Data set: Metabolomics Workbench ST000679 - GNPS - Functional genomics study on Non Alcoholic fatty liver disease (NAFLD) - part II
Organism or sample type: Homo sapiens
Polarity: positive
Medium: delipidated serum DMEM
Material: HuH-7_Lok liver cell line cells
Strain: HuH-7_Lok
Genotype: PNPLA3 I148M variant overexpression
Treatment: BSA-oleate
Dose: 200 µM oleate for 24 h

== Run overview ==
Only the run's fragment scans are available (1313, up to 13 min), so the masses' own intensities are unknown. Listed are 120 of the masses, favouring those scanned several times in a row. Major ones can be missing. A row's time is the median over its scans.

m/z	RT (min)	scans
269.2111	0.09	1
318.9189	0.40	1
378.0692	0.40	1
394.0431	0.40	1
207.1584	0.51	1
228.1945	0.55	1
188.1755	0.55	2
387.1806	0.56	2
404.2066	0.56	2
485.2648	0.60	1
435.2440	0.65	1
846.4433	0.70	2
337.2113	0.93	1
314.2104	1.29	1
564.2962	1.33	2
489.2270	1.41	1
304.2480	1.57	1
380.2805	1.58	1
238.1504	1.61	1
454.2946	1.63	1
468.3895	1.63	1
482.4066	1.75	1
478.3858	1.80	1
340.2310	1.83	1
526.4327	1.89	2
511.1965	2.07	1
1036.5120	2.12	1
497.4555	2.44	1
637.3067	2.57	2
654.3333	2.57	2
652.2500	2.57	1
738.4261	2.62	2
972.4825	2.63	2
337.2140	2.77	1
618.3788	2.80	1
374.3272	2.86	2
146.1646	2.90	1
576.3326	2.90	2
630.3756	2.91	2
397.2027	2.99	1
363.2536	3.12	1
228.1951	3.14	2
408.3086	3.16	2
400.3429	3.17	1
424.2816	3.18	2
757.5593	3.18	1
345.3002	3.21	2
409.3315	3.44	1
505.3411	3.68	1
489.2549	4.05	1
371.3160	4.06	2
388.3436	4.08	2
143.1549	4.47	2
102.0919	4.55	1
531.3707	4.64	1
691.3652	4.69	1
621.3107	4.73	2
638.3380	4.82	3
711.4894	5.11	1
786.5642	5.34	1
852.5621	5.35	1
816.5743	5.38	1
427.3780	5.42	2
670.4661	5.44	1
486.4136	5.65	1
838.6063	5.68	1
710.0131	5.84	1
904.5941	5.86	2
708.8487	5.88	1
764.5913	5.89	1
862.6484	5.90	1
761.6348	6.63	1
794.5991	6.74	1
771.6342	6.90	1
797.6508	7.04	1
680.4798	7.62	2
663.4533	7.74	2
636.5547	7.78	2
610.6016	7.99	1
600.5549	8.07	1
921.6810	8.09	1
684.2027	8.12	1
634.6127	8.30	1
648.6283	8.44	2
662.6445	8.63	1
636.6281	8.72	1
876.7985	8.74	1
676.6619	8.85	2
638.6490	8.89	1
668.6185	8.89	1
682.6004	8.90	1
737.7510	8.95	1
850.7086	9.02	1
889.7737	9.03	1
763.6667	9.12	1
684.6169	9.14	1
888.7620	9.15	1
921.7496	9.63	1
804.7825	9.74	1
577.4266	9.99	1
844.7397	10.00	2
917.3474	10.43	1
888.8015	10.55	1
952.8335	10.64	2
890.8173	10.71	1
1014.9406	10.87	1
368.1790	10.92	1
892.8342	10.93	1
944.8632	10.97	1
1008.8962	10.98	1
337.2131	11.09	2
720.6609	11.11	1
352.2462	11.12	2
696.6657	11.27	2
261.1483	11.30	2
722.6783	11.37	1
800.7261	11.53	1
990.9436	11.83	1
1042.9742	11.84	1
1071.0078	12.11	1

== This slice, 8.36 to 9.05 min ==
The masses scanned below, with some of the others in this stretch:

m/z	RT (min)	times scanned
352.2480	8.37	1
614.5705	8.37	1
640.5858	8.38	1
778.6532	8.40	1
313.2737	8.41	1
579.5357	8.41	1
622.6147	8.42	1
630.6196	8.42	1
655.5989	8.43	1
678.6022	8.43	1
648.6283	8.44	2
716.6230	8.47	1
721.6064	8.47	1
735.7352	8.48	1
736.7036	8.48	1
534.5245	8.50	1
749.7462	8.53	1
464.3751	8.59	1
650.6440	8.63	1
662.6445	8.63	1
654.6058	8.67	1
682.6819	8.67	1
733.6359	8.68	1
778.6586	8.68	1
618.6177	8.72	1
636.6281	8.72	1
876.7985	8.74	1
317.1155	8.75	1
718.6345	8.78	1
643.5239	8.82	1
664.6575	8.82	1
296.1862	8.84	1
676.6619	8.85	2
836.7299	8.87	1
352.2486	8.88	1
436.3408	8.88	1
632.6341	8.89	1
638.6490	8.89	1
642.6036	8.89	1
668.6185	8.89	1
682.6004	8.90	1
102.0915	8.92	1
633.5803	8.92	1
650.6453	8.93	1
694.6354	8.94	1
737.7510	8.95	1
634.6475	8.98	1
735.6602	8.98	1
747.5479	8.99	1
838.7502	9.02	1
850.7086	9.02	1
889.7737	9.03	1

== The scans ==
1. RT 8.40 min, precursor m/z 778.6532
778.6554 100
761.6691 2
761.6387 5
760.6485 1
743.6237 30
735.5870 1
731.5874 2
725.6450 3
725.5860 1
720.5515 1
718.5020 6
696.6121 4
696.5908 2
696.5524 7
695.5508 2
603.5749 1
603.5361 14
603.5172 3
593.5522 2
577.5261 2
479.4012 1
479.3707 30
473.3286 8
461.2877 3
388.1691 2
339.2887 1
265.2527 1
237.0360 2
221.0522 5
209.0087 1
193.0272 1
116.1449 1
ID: Tentative composition C47H88NO7+.
Peak formulas, by exact mass:
265.2527 C18H33O+
479.3707 C29H51O5+
593.5522 C38H73O4+
603.5172 C35H71O7+
603.5361 C39H71O4+
696.5908 C45H78NO4+
696.6121 C42H82NO6+ (C5H6O lost)
743.6237 C47H83O6+ (H2O + NH3 lost)
778.6554 C47H88NO7+ precursor

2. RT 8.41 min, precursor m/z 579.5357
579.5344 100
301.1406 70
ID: Ion formula C37H71O4+; adduct and structure open. This ion alone may not settle the call.

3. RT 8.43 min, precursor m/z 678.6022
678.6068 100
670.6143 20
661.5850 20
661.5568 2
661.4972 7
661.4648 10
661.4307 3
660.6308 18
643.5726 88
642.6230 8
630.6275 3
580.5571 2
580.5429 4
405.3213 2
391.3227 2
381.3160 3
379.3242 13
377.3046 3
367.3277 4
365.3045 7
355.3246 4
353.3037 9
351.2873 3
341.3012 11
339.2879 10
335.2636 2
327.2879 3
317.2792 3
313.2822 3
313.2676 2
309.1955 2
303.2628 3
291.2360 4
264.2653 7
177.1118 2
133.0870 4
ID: Tentative composition C42H80NO5+. A better scan would help confirm this.

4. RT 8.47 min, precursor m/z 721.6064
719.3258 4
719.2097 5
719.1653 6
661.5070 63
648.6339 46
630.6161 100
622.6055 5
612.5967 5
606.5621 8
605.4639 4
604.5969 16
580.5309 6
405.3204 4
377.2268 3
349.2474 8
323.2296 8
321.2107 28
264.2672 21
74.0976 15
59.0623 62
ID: Tentative composition C43H81N2O6+. This ion alone may not settle the call.

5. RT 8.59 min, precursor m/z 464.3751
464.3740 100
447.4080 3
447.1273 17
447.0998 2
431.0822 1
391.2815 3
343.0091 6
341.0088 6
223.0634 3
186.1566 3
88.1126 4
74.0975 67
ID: Tentative composition C28H50NO4+. Class: Steroids and steroid derivatives.
Peak formulas, by exact mass:
74.0975 C4H12N+
88.1126 C5H14N+
391.2815 C24H39O4+ (C4H11N lost)
464.3740 C28H50NO4+ precursor

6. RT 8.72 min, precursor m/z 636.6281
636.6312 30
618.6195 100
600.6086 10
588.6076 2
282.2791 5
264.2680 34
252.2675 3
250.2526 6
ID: [M+H]+ of Cer 18:1;O2/23:0, C41H81NO3 (rule-based lipid annotation).
Peak formulas, by exact mass:
250.2526 C17H32N+
264.2680 C18H34N+
282.2791 C18H36NO+
600.6086 C41H78NO+ (2 H2O lost)
618.6195 C41H80NO2+ (H2O lost)
636.6312 C41H82NO3+ precursor

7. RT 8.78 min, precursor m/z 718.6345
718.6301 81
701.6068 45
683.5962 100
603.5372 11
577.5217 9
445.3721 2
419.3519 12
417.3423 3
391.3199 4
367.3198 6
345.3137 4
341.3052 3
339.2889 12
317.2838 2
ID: Tentative composition C45H84NO5+.
Peak formulas, by exact mass:
339.2889 C21H39O3+
345.3137 C24H41O+
367.3198 C23H43O3+
391.3199 C25H43O3+
419.3519 C27H47O3+
577.5217 C37H69O4+
683.5962 C45H79O4+ (H2O + NH3 lost)
701.6068 C45H81O5+ (NH3 lost)
718.6301 C45H84NO5+ precursor

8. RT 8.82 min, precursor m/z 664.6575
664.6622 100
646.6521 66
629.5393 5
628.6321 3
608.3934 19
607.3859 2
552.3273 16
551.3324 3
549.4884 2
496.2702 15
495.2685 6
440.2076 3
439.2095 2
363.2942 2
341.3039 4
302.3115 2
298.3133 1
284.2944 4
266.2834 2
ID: Likely formula C43H85NO3 ([M+H]+, ion C43H86NO3+). Class: Sphingolipids.
Peak formulas, by exact mass:
284.2944 C18H38NO+
341.3039 C21H41O3+
646.6521 C43H84NO2+ (H2O lost)
664.6622 C43H86NO3+ precursor

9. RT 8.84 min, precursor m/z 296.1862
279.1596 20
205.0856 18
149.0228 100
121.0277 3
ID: [M+NH4]+ of C16H22O4; probably Dibutyl phthalate, CCCCOC(=O)c1ccccc1C(=O)OCCCC or a near isomer. Class: Benzene and substituted derivatives.
Peak formulas, by exact mass:
149.0228 C8H5O3+
279.1596 C16H23O4+ (NH3 lost)
Chance of each structure for C16H22O4 [M+NH4]+:
Dibutyl phthalate, CCCCOC(=O)c1ccccc1C(=O)OCCCC, p=0.45
Diisobutyl phthalate, CC(C)COC(=O)c1ccccc1C(=O)OCC(C)C, p=0.03
none of these, p=0.52

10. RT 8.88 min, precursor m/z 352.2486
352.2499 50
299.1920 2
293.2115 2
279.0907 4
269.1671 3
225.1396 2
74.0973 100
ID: Ion formula C20H34NO4+; adduct and structure open.
Peak formulas, by exact mass:
74.0973 C4H12N+
352.2499 C20H34NO4+ precursor

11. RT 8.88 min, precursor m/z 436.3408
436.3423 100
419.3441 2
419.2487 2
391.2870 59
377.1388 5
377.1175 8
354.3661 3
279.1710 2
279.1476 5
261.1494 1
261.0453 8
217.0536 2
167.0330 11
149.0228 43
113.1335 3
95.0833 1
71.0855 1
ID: Likely formula C26H42O4 ([M+NH4]+, ion C26H46NO4+). Class: Benzene and substituted derivatives.
Peak formulas, by exact mass:
113.1335 C8H17+
149.0228 C8H5O3+
167.0330 C8H7O4+
391.2870 C24H39O4+ (C2H7N lost)
436.3423 C26H46NO4+ precursor

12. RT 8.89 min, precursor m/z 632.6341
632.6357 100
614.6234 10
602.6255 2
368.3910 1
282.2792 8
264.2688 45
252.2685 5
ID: Ion formula C42H82NO2+; adduct and structure open. Class: Sphingolipids.
Peak formulas, by exact mass:
252.2685 C17H34N+
264.2688 C18H34N+
282.2792 C18H36NO+
602.6255 C41H80NO+ (CH2O lost)
614.6234 C42H80NO+ (H2O lost)
632.6357 C42H82NO2+ precursor

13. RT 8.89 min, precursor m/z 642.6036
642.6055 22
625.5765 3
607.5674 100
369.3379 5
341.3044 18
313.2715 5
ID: Tentative composition C39H80NO5+.
Peak formulas, by exact mass:
313.2715 C19H37O3+
341.3044 C21H41O3+
369.3379 C23H45O3+
607.5674 C39H75O4+ (H2O + NH3 lost)
642.6055 C39H80NO5+ precursor

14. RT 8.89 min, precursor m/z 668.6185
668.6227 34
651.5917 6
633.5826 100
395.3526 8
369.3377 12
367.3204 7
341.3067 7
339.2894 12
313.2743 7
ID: Likely formula C41H78O5 ([M+NH4]+, ion C41H82NO5+). Class: Glycerolipids.
Peak formulas, by exact mass:
313.2743 C19H37O3+
339.2894 C21H39O3+
341.3067 C21H41O3+
367.3204 C23H43O3+
369.3377 C23H45O3+
395.3526 C25H47O3+
633.5826 C41H77O4+ (H2O + NH3 lost)
651.5917 C41H79O5+ (NH3 lost)
668.6227 C41H82NO5+ precursor

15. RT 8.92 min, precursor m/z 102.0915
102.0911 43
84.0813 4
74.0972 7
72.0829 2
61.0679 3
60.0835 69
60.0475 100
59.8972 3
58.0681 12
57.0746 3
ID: Tentative composition C5H12NO+.

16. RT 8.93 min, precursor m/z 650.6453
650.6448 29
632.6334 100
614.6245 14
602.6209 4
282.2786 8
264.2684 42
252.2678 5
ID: Cer 18:1;O2/24:0, C42H83NO3, [M+H]+; ceramide by its class-specific fragments. Double-bond positions are not determined.
Peak formulas, by exact mass:
252.2678 C17H34N+
264.2684 C18H34N+
282.2786 C18H36NO+
614.6245 C42H80NO+ (2 H2O lost)
632.6334 C42H82NO2+ (H2O lost)
650.6448 C42H84NO3+ precursor

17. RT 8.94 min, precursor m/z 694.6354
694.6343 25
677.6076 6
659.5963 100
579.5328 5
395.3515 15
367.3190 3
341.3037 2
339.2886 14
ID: Likely formula C43H80O5 ([M+NH4]+, ion C43H84NO5+).
Peak formulas, by exact mass:
339.2886 C21H39O3+
395.3515 C25H47O3+
579.5328 C37H71O4+
659.5963 C43H79O4+ (H2O + NH3 lost)
677.6076 C43H81O5+ (NH3 lost)
694.6343 C43H84NO5+ precursor

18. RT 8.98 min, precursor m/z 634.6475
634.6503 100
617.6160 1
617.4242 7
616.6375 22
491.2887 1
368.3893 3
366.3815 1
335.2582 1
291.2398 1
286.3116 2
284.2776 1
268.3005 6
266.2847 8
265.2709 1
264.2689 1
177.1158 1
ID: Ion formula C42H84NO2+; adduct and structure open.
Peak formulas, by exact mass:
266.2847 C18H36N+
268.3005 C18H38N+
286.3116 C18H40NO+
368.3893 C24H50NO+
616.6375 C42H82NO+ (H2O lost)
634.6503 C42H84NO2+ precursor

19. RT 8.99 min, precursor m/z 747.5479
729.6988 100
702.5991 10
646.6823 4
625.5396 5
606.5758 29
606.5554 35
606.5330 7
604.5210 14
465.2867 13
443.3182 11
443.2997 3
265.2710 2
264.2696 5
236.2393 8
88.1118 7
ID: Tentative composition C46H76NaO6+. This ion alone may not settle the call.

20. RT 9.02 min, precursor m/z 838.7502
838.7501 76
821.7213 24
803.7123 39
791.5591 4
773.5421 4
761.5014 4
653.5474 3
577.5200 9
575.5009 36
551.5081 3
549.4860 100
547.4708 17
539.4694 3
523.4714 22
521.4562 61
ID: Likely formula C51H96O7 ([M+NH4]+, ion C51H100NO7+). Class: Glycerolipids.
Peak formulas, by exact mass:
521.4562 C33H61O4+
523.4714 C33H63O4+
549.4860 C35H65O4+
577.5200 C37H69O4+
803.7123 C51H95O6+ (H2O + NH3 lost)
821.7213 C51H97O7+ (NH3 lost)
838.7501 C51H100NO7+ precursor

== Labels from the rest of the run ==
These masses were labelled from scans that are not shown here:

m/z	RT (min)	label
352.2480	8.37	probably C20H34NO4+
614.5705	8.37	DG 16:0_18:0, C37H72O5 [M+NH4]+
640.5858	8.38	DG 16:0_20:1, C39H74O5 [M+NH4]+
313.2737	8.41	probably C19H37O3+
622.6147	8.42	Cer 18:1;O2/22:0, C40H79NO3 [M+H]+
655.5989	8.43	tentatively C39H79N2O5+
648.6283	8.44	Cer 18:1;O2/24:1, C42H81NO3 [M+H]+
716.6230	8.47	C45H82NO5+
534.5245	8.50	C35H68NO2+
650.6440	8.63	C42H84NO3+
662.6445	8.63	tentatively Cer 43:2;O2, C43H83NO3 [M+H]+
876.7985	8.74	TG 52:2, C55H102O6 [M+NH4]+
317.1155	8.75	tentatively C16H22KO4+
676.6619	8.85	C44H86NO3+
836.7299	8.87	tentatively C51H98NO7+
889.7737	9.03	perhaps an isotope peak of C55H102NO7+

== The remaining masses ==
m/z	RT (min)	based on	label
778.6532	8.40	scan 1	tentatively C47H88NO7+
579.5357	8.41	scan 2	probably C37H71O4+
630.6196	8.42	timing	probably [M+H-H2O]+ of the molecule that gives 648.6283 (Cer 18:1;O2/24:1)
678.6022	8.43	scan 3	tentatively C42H80NO5+
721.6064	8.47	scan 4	tentatively C43H81N2O6+
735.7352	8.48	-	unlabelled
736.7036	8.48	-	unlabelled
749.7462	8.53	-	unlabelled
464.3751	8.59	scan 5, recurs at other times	tentatively C28H50NO4+ (perhaps background, or a peak's tail)
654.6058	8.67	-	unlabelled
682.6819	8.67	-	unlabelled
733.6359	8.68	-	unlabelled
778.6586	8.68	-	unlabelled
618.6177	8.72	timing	probably [M+H-H2O]+ of the molecule that gives 636.6281 (Cer 18:1;O2/23:0)
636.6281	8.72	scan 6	Cer 18:1;O2/23:0, C41H81NO3 [M+H]+
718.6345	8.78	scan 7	tentatively C45H84NO5+
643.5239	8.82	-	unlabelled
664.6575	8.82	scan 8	probably C43H85NO3 [M+H]+
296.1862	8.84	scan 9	likely Dibutyl phthalate or an isomer, C16H22O4 [M+NH4]+, usually a lab contaminant
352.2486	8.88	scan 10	C20H34NO4+
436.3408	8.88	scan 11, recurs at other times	probably C26H42O4 [M+NH4]+ (perhaps background, or a peak's tail)
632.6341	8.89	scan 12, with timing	probably [M+H-H2O]+ of the molecule that gives 650.6453 (Cer 18:1;O2/24:0)
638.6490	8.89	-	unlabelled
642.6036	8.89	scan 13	tentatively C39H80NO5+
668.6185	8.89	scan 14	probably C41H78O5 [M+NH4]+
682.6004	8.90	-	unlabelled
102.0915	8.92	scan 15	tentatively C5H12NO+
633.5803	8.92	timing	probably [M+H-H2O]+ of the molecule that gives 668.6185 (C41H78O5)
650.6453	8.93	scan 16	Cer 18:1;O2/24:0, C42H83NO3 [M+H]+
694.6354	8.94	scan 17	probably C43H80O5 [M+NH4]+
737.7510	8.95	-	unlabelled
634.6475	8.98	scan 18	C42H84NO2+
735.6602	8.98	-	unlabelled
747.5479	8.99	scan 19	tentatively C46H76NaO6+
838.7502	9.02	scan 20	probably C51H96O7 [M+NH4]+
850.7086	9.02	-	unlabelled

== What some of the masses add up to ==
- At 8.44 min, 2 masses probably come from one molecule, Cer 18:1;O2/24:1 (C42H81NO3): 648.6283 [M+H]+ and 630.6196 [M+H-H2O]+.
- At 8.72 min, 2 masses probably come from one molecule, Cer 18:1;O2/23:0 (C41H81NO3): 636.6281 [M+H]+ and 618.6177 [M+H-H2O]+.
- At 8.89 min, 2 masses probably come from one molecule, C41H78O5: 668.6185 [M+NH4]+ and 633.5803 [M+H-H2O]+.
- At 8.93 min, 2 masses probably come from one molecule, Cer 18:1;O2/24:0 (C42H83NO3): 650.6453 [M+H]+ and 632.6341 [M+H-H2O]+.